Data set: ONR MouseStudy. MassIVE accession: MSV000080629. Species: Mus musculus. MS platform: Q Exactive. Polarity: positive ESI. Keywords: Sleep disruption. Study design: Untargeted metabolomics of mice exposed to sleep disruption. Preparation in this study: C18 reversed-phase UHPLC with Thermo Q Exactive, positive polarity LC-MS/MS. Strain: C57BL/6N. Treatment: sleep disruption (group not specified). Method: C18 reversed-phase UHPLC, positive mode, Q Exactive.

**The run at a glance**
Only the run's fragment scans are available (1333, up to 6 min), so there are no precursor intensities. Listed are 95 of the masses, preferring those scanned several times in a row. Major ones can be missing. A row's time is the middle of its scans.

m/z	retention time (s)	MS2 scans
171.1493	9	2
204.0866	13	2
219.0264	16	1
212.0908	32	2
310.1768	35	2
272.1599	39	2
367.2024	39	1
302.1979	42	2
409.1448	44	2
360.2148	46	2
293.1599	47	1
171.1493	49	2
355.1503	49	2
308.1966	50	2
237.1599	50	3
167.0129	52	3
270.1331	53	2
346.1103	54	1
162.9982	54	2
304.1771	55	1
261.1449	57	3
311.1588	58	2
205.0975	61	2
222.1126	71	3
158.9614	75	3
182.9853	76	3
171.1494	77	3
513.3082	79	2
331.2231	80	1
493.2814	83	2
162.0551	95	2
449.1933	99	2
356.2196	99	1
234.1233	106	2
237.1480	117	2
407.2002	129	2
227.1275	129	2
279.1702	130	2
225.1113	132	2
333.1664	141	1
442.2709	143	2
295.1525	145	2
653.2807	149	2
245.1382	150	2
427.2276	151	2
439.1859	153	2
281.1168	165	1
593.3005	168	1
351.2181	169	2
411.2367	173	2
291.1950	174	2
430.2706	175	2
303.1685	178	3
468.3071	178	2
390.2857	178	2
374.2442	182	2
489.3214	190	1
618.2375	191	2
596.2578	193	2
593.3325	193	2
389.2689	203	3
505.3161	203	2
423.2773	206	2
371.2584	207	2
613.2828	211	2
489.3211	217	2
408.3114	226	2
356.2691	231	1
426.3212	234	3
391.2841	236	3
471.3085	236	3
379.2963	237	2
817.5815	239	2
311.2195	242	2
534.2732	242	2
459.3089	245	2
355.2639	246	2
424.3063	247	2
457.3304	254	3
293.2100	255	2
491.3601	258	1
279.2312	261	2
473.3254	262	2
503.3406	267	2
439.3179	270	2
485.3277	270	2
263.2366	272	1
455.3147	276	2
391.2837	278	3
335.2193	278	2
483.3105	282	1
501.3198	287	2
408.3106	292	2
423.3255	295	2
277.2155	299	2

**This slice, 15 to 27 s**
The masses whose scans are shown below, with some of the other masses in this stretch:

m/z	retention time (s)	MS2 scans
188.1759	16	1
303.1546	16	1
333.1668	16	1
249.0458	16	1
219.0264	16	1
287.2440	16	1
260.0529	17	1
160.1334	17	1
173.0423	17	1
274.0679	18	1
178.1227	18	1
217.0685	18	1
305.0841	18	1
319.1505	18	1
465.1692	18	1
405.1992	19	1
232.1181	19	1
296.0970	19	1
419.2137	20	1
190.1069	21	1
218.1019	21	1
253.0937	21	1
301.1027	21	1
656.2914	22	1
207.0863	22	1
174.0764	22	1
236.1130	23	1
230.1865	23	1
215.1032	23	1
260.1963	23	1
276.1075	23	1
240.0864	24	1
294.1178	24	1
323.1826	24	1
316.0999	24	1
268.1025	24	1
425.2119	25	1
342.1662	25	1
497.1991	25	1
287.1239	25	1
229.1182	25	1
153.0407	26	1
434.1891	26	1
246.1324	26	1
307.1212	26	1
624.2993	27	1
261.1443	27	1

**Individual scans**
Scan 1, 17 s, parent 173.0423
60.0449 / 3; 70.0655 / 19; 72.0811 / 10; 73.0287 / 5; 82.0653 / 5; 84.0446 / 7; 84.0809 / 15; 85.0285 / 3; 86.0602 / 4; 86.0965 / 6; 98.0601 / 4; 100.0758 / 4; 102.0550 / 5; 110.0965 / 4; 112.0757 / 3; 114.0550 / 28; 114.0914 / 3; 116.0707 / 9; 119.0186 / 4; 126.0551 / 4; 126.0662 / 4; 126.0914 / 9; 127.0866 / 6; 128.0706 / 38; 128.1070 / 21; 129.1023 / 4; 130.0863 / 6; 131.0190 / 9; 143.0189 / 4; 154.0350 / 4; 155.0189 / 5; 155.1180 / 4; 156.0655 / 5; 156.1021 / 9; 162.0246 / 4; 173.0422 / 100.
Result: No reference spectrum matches. No formula scored well. Small ions: 73.0287 C3H5O2+.

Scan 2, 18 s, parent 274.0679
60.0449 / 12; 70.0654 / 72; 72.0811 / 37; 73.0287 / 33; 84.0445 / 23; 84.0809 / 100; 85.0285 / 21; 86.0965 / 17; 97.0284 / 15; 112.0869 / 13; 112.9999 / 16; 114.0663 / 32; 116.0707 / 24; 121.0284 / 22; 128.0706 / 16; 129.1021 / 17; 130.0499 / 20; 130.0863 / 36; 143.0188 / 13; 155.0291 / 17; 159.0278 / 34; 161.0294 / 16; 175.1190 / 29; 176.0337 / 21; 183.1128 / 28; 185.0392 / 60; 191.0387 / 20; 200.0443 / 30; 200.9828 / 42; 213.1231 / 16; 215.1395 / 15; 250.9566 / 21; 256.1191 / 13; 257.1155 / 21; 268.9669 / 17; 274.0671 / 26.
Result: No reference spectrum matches. Formula candidates: C10H16N3O2S2+ 0.11. Small ions: 130.0499 C5H8NO3+, 116.0707 C5H10NO2+, 86.0965 C5H12N+, 85.0285 C4H5O2+, 84.0809 C5H10N+, 84.0445 C4H6NO+, 73.0287 C3H5O2+, 72.0811 C4H10N+, 70.0654 C4H8N+, 60.0449 C2H6NO+. Often a marker: 86.0965 (leucine or isoleucine immonium), 84.0809 (lysine or pipecolate immonium), 84.0445 (glutamate or glutamine fragment); isomers are possible.

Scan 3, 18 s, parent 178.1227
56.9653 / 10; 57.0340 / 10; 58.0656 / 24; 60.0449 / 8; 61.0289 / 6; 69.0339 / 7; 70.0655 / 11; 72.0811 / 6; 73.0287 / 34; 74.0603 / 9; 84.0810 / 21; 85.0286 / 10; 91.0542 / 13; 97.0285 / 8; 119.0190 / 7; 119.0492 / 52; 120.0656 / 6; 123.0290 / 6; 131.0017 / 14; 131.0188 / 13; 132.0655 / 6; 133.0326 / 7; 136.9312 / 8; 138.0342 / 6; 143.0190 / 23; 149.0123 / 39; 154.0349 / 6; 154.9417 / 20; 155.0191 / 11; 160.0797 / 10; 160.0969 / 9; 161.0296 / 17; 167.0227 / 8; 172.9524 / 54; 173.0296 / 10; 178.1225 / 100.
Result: Likely formula C11H15NO ([M+H]+, ion C11H16NO+). Some main peaks are unassigned, so the spectrum may be mixed.

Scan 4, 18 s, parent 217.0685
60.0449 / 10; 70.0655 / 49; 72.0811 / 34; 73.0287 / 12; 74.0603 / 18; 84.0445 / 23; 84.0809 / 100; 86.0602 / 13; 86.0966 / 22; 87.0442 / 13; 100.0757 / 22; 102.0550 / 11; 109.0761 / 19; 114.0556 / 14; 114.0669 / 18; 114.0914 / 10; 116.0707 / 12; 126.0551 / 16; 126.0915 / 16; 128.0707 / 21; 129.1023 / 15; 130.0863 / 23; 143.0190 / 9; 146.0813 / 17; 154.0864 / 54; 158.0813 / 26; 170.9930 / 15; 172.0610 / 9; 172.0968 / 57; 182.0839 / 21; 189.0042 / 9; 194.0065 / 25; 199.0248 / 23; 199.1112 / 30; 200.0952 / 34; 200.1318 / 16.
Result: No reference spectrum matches. No formula scored well. Small ions: 114.0556 C5H8NO2+, 109.0761 C6H9N2+, 87.0442 C4H7O2+, 86.0602 C4H8NO+, 84.0445 C4H6NO+, 74.0603 C3H8NO+, 73.0287 C3H5O2+, 70.0655 C4H8N+, 60.0449 C2H6NO+. Often a marker: 84.0445 (glutamate or glutamine fragment), 70.0655 (proline immonium); isomers are possible.

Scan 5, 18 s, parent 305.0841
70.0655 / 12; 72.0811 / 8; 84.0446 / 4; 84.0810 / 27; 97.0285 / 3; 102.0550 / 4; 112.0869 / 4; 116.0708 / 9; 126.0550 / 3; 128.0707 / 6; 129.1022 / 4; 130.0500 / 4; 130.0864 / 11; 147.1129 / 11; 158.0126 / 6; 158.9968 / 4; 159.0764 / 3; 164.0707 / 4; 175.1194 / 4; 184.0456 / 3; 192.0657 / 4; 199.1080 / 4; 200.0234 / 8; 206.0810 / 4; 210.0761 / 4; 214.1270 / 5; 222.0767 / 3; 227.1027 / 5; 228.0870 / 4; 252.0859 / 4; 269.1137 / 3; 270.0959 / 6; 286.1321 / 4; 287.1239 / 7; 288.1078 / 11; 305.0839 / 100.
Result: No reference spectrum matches. No formula scored well. Small ions: 159.0764 C6H11N2O3+, 130.0500 C5H8NO3+, 116.0708 C5H10NO2+, 102.0550 C4H8NO2+, 84.0810 C5H10N+, 84.0446 C4H6NO+, 72.0811 C4H10N+, 70.0655 C4H8N+. Often a marker: 84.0810 (lysine or pipecolate immonium), 70.0655 (proline immonium); isomers are possible.

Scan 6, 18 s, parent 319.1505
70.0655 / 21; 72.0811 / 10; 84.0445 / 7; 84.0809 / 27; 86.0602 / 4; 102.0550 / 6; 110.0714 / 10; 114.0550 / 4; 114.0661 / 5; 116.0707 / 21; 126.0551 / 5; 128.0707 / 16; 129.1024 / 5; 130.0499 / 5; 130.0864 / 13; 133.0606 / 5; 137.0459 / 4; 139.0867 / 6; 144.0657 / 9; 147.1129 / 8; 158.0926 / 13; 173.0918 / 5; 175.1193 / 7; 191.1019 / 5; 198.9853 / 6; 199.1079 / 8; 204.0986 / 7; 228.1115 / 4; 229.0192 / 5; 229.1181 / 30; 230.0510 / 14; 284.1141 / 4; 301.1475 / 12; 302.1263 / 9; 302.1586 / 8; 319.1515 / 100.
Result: Tentative composition C13H23N2O7+. A better scan would help confirm this. Confidence 0.74.
Assigned peaks: m/z 70.0655 C4H8N+; m/z 72.0811 C4H10N+; m/z 84.0445 C4H6NO+; m/z 84.0809 C5H10N+; m/z 86.0602 C4H8NO+; m/z 102.0550 C4H8NO2+; m/z 114.0550 C5H8NO2+; m/z 116.0707 C5H10NO2+; m/z 126.0551 C6H8NO2+; m/z 128.0707 C6H10NO2+; m/z 129.1024 C6H13N2O+; m/z 130.0499 C5H8NO3+; m/z 130.0864 C6H12NO2+; m/z 133.0606 C4H9N2O3+; m/z 139.0867 C7H11N2O+; m/z 144.0657 C6H10NO3+; m/z 147.1129 C6H15N2O2+; m/z 173.0918 C7H13N2O3+; m/z 191.1019 C7H15N2O4+; m/z 199.1079 C9H15N2O3+; m/z 228.1115 C10H16N2O4+•; m/z 229.1181 C10H17N2O4+; m/z 284.1141 C13H18NO6+; m/z 319.1515 precursor

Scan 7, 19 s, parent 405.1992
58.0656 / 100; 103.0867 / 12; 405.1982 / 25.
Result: Likely formula C16H28N4O8 ([M+H]+, ion C16H29N4O8+). A better scan would help confirm this. Confidence 0.72.
Assigned peaks: m/z 58.0656 C3H8N+; m/z 103.0867 C4H11N2O+; m/z 405.1982 precursor
Chance of each structure for C16H28N4O8 [M+H]+: NCCCCC(NC(=O)CCC(NC(=O)CCC(N)C(=O)O)C(=O)O)C(=O)O: 0.14; NC(CCCCNC(=O)CCC(NC(=O)CCC(N)C(=O)O)C(=O)O)C(=O)O (in silico): 0.07; other: 0.79

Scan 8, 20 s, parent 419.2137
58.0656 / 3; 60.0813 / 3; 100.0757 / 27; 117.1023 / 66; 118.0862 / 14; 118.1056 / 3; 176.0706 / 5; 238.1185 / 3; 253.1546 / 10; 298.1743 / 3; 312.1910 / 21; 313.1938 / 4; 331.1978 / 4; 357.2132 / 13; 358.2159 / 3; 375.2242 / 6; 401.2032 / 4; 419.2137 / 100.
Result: Tentative composition C17H31N4O8+. Confidence 0.66.
Assigned peaks: m/z 58.0656 C3H8N+; m/z 60.0813 C3H10N+; m/z 100.0757 C5H10NO+; m/z 117.1023 C5H13N2O+; m/z 118.0862 C5H12NO2+; m/z 176.0706 C10H10NO2+; m/z 238.1185 C11H16N3O3+; m/z 253.1546 C13H21N2O3+; m/z 312.1910 C15H26N3O4+; m/z 331.1978 C14H27N4O5+; m/z 357.2132 C16H29N4O5+; m/z 375.2242 C16H31N4O6+; m/z 401.2032 C17H29N4O7+; m/z 419.2137 precursor

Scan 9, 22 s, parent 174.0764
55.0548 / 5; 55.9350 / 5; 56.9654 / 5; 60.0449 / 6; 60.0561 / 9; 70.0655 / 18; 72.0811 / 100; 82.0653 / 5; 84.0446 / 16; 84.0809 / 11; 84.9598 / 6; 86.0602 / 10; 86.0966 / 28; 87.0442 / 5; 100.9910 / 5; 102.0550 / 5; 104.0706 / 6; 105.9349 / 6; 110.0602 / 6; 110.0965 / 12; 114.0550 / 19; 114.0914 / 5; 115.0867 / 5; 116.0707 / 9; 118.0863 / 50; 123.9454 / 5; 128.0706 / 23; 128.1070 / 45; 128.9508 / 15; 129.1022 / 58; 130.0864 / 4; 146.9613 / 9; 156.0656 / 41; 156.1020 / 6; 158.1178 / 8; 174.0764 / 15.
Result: Likely formula C7H11NO4 ([M+H]+, ion C7H12NO4+). Confidence 0.80.
Assigned peaks: m/z 55.0548 C4H7+; m/z 60.0449 C2H6NO+; m/z 70.0655 C4H8N+; m/z 72.0811 C4H10N+; m/z 82.0653 C5H8N+; m/z 84.0446 C4H6NO+; m/z 84.0809 C5H10N+; m/z 86.0602 C4H8NO+; m/z 86.0966 C5H12N+; m/z 87.0442 C4H7O2+; m/z 102.0550 C4H8NO2+; m/z 104.0706 C4H10NO2+; m/z 110.0602 C6H8NO+; m/z 114.0550 C5H8NO2+; m/z 116.0707 C5H10NO2+; m/z 118.0863 C5H12NO2+; m/z 128.0706 C6H10NO2+; m/z 130.0864 C6H12NO2+; m/z 156.0656 C7H10NO3+; m/z 174.0764 precursor

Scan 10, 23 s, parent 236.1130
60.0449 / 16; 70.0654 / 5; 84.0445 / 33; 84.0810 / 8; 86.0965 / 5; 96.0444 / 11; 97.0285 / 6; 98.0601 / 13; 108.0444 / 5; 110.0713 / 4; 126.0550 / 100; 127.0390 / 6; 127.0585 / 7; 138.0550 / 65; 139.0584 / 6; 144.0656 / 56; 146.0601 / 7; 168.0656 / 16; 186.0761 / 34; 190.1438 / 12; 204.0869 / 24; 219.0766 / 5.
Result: [M+H]+ of C9H17NO6; probably Methyl 2-acetamido-2-deoxy-glucopyranoside, COC1OC(CO)C(O)C(O)C1NC(C)=O or a near isomer. Confidence 0.83. Class: Organooxygen compounds.
Assigned peaks: m/z 60.0449 C2H6NO+; m/z 70.0654 C4H8N+; m/z 84.0445 C4H6NO+; m/z 84.0810 C5H10N+; m/z 86.0965 C5H12N+; m/z 96.0444 C5H6NO+; m/z 97.0285 C5H5O2+; m/z 98.0601 C5H8NO+; m/z 108.0444 C6H6NO+; m/z 126.0550 C6H8NO2+; m/z 127.0390 C6H7O3+; m/z 138.0550 C7H8NO2+; m/z 144.0656 C6H10NO3+; m/z 146.0601 C9H8NO+; m/z 168.0656 C8H10NO3+; m/z 186.0761 C8H12NO4+; m/z 204.0869 C8H14NO5+
Chance of each structure for C9H17NO6 [M+H]+: Methyl 2-acetamido-2-deoxy-glucopyranoside, COC1OC(CO)C(O)C(O)C1NC(C)=O: 0.29; COC1OC(CO)C(O)C(NC(C)=O)C1O: 0.04; COC1OC(C(O)CO)C(O)C1NC(C)=O: 0.03; other: 0.64

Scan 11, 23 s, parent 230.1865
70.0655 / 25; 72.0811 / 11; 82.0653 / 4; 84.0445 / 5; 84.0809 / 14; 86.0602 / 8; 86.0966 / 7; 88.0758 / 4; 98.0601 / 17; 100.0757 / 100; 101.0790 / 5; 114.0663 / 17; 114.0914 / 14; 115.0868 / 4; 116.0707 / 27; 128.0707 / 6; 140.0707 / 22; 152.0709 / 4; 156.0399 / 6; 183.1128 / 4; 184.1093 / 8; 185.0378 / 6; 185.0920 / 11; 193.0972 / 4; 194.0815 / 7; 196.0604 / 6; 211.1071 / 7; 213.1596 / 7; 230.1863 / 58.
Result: Tentative composition C11H24N3O2+. Confidence 0.55.
Assigned peaks: m/z 70.0655 C4H8N+; m/z 72.0811 C4H10N+; m/z 82.0653 C5H8N+; m/z 84.0445 C4H6NO+; m/z 84.0809 C5H10N+; m/z 86.0602 C4H8NO+; m/z 86.0966 C5H12N+; m/z 88.0758 C4H10NO+; m/z 98.0601 C5H8NO+; m/z 100.0757 C5H10NO+; m/z 114.0663 C4H8N3O+; m/z 114.0914 C6H12NO+; m/z 115.0868 C5H11N2O+; m/z 116.0707 C5H10NO2+; m/z 128.0707 C6H10NO2+; m/z 213.1596 C11H21N2O2+; m/z 230.1863 precursor

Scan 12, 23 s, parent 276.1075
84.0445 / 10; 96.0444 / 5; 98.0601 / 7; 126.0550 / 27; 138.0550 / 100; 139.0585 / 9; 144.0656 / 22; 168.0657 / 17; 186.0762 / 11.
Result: [M+H-H2O]+ of C11H19NO8, probably N-Acetylmuramic Acid, CC(=O)NC1C(O)OC(CO)C(O)C1OC(C)C(=O)O. Confidence 0.76. Class: Organooxygen compounds.
Assigned peaks: m/z 84.0445 C4H6NO+; m/z 96.0444 C5H6NO+; m/z 98.0601 C5H8NO+; m/z 126.0550 C6H8NO2+; m/z 138.0550 C7H8NO2+; m/z 144.0656 C6H10NO3+; m/z 168.0657 C8H10NO3+; m/z 186.0762 C8H12NO4+
Chance of each structure: N-Acetylmuramic Acid, CC(=O)NC1C(O)OC(CO)C(O)C1OC(C)C(=O)O as [M+H-H2O]+: 0.76; CC(O)=NC1C2OCC(O2)C(O)C1OC(C)C(=O)O as [M+H]+: 0.13; other: 0.11

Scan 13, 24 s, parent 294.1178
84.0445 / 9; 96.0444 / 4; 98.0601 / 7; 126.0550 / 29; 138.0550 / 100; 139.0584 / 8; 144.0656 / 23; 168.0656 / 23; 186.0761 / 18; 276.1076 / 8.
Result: Appears at about the same time as scan 12, and the two masses fit one molecule, C11H19NO8, as [M+H-H2O]+ there and [M+H]+ here. Neutral formula C11H19NO8 ([M+H]+); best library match N-Acetylmuramic Acid, SMILES CC(=O)NC1C(O)OC(CO)C(O)C1OC(C)C(=O)O. Class: Organooxygen compounds.
Assigned peaks: m/z 84.0445 C4H6NO+; m/z 96.0444 C5H6NO+; m/z 98.0601 C5H8NO+; m/z 126.0550 C6H8NO2+; m/z 138.0550 C7H8NO2+; m/z 144.0656 C6H10NO3+; m/z 168.0656 C8H10NO3+; m/z 186.0761 C8H12NO4+; m/z 276.1076 C11H18NO7+

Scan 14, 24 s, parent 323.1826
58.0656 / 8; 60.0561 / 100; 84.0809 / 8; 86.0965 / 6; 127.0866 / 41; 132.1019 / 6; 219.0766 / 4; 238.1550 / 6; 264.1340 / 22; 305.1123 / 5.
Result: Tentative composition C14H23N6O3+. Confidence 0.58.
Assigned peaks: m/z 58.0656 C3H8N+; m/z 84.0809 C5H10N+; m/z 86.0965 C5H12N+; m/z 127.0866 C6H11N2O+; m/z 132.1019 C6H14NO2+; m/z 219.0766 C11H11N2O3+; m/z 238.1550 C12H20N3O2+; m/z 264.1340 C13H18N3O3+

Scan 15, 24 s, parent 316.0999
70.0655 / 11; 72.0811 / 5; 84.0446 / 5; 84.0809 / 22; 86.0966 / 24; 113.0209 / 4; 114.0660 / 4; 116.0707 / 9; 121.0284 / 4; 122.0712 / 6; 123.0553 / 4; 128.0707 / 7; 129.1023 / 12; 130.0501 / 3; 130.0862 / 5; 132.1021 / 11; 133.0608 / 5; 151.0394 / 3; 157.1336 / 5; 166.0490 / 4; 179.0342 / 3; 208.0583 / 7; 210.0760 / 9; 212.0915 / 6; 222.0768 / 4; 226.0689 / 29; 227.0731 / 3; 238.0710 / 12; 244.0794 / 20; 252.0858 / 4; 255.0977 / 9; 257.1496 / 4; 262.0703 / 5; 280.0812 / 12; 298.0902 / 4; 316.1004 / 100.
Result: Likely formula C11H19NO8 ([M+Na]+, ion C11H19NNaO8+). Confidence 0.75.
Assigned peaks: m/z 70.0655 C4H8N+; m/z 72.0811 C4H10N+; m/z 84.0446 C4H6NO+; m/z 84.0809 C5H10N+; m/z 86.0966 C5H12N+; m/z 113.0209 C3H6NaO3+; m/z 116.0707 C5H10NO2+; m/z 121.0284 C7H5O2+; m/z 128.0707 C6H10NO2+; m/z 130.0501 C5H8NO3+; m/z 130.0862 C6H12NO2+; m/z 132.1021 C6H14NO2+; m/z 151.0394 C8H7O3+; m/z 166.0490 C8H8NO3+; m/z 179.0342 C9H7O4+; m/z 208.0583 C8H11NNaO4+; m/z 210.0760 C10H12NO4+; m/z 212.0915 C10H14NO4+; m/z 222.0768 C11H12NO4+; m/z 226.0689 C8H13NNaO5+; m/z 238.0710 C11H12NO5+; m/z 244.0794 C8H15NNaO6+; m/z 252.0858 C10H15NNaO5+; m/z 298.0902 C11H17NNaO7+; m/z 316.1004 precursor
Chance of each structure for C11H19NO8 [M+Na]+: N-Acetylmuramic Acid, CC(=O)NC1C(O)OC(CO)C(O)C1OC(C)C(=O)O: 0.18; CC(=O)N(C(=O)C(C)O)C1C(O)OC(CO)C(O)C1O (in silico): 0.03; other: 0.79

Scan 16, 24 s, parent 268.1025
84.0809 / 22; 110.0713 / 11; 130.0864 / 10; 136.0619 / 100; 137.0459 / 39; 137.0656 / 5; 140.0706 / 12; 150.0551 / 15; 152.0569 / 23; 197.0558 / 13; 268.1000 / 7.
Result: [M+H]+ of C10H13N5O4, probably Adenosine, Nc1ncnc2c1ncn2C1OC(CO)C(O)C1O. Confidence 0.71. Class: Purine nucleosides.
Assigned peaks: m/z 84.0809 C5H10N+; m/z 110.0713 C5H8N3+; m/z 130.0864 C6H12NO2+; m/z 136.0619 C5H6N5+ protonated adenine; m/z 137.0459 C5H5N4O+; m/z 140.0706 C7H10NO2+; m/z 150.0551 C8H8NO2+; m/z 152.0569 C5H6N5O+; m/z 197.0558 C8H9N2O4+
Chance of each structure for C10H13N5O4 [M+H]+: Adenosine, Nc1ncnc2c1ncn2C1OC(CO)C(O)C1O: 0.71; other: 0.29

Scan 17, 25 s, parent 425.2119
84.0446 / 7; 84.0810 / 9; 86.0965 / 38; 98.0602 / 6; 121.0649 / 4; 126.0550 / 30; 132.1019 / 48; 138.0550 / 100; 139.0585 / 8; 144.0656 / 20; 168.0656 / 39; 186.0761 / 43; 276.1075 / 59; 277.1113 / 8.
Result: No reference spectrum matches. No formula scored well. Small ions: 144.0656 C6H10NO3+, 86.0965 C5H12N+, 84.0810 C5H10N+, 84.0446 C4H6NO+. Often a marker: 86.0965 (leucine or isoleucine immonium); isomers are possible.

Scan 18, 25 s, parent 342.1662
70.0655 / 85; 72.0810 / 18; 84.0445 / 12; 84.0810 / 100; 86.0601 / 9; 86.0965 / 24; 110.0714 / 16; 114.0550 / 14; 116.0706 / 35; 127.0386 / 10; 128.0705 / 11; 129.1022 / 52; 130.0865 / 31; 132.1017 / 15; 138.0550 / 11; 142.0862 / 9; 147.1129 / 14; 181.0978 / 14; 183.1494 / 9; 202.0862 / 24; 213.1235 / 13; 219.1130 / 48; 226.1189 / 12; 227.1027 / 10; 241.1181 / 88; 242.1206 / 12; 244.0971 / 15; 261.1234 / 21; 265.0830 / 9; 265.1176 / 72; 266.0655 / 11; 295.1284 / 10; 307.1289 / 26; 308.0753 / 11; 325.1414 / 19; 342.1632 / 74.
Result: Reads as metal adduct ion. Confidence 0.58.

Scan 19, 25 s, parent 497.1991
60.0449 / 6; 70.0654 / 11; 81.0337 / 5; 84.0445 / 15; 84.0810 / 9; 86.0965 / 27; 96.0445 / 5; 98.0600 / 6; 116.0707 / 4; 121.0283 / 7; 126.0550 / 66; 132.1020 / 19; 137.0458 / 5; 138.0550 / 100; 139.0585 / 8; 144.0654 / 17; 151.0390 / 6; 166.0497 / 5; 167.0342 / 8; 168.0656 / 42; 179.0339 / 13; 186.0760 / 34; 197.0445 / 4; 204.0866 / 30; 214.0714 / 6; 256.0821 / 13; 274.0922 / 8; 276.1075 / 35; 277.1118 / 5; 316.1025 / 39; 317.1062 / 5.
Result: [M+H]+ of C19H32N2O13; probably (NAG)(NAM)-None, CC(=O)NC1C(OC2C(CO)OC(O)C(NC(C)=O)C2OC(C)C(=O)O)OC(CO)C(O)C1O or a near isomer. Confidence 0.72. Class: Organooxygen compounds.
Assigned peaks: m/z 60.0449 C2H6NO+; m/z 70.0654 C4H8N+; m/z 81.0337 C5H5O+; m/z 84.0445 C4H6NO+; m/z 84.0810 C5H10N+; m/z 86.0965 C5H12N+; m/z 96.0445 C5H6NO+; m/z 98.0600 C5H8NO+; m/z 116.0707 C5H10NO2+; m/z 121.0283 C7H5O2+; m/z 126.0550 C6H8NO2+; m/z 132.1020 C6H14NO2+; m/z 138.0550 C7H8NO2+; m/z 144.0654 C6H10NO3+; m/z 151.0390 C8H7O3+; m/z 166.0497 C8H8NO3+; m/z 167.0342 C8H7O4+; m/z 168.0656 C8H10NO3+; m/z 179.0339 C9H7O4+; m/z 186.0760 C8H12NO4+; m/z 197.0445 C9H9O5+; m/z 204.0866 C8H14NO5+; m/z 214.0714 C9H12NO5+; m/z 256.0821 C11H14NO6+; m/z 274.0922 C11H16NO7+; m/z 276.1075 C11H18NO7+; m/z 316.1025 C13H18NO8+
Chance of each structure for C19H32N2O13 [M+H]+: (NAG)(NAM)-None, CC(=O)NC1C(OC2C(CO)OC(O)C(NC(C)=O)C2OC(C)C(=O)O)OC(CO)C(O)C1O: 0.22; beta-MurNAc-(1->4)-GlcpNAc, CC(=O)NC1C(O)OC(CO)C(OC2OC(CO)C(O)C(OC(C)C(=O)O)C2NC(C)=O)C1O: 0.15; other: 0.63

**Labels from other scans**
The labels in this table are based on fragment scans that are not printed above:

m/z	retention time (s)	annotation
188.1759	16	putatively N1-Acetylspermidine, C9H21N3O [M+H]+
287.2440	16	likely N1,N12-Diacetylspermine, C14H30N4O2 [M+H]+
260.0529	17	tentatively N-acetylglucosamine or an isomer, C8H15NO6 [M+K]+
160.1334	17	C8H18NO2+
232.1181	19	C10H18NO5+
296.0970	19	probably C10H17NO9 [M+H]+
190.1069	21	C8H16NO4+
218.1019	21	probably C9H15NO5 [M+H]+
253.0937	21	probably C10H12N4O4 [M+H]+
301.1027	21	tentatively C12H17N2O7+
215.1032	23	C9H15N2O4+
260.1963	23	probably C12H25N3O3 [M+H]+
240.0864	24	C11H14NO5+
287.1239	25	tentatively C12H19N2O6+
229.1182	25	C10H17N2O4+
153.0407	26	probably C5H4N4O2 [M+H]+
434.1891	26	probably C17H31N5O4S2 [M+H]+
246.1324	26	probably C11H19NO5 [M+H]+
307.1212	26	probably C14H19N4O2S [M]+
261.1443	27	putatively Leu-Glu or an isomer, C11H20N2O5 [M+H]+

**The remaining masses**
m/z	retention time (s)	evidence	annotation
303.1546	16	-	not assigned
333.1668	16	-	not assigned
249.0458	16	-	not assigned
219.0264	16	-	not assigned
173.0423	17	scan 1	not assigned
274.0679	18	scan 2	not assigned
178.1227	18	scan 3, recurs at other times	probably C11H15NO [M+H]+ (the spectrum may be mixed) (perhaps background, or a peak's tail)
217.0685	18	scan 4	not assigned
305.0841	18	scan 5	not assigned
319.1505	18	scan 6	tentatively C13H23N2O7+
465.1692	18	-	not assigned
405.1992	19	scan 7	probably C16H28N4O8 [M+H]+
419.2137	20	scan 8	tentatively C17H31N4O8+
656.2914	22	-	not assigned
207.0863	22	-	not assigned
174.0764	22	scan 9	probably C7H11NO4 [M+H]+
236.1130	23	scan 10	likely Methyl 2-acetamido-2-deoxy-glucopyranoside or an isomer, C9H17NO6 [M+H]+
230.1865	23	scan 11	tentatively C11H24N3O2+
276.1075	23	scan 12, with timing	probably [M+H-H2O]+ of the molecule that gives 294.1178 (putatively N-Acetylmuramic Acid)
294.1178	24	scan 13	putatively N-Acetylmuramic Acid, C11H19NO8 [M+H]+
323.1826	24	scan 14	tentatively C14H23N6O3+
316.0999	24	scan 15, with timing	probably [M+Na]+ of the molecule that gives 294.1178 (putatively N-Acetylmuramic Acid)
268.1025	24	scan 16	likely Adenosine, C10H13N5O4 [M+H]+
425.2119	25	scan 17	not assigned
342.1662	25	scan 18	probably a metal adduct ion
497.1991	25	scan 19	likely (NAG)(NAM)-None or an isomer, C19H32N2O13 [M+H]+
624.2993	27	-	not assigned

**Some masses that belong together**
- At 24 s, 3 masses probably come from one molecule, putatively N-Acetylmuramic Acid (C11H19NO8): 294.1178 [M+H]+, 316.0999 [M+Na]+ and 276.1075 [M+H-H2O]+.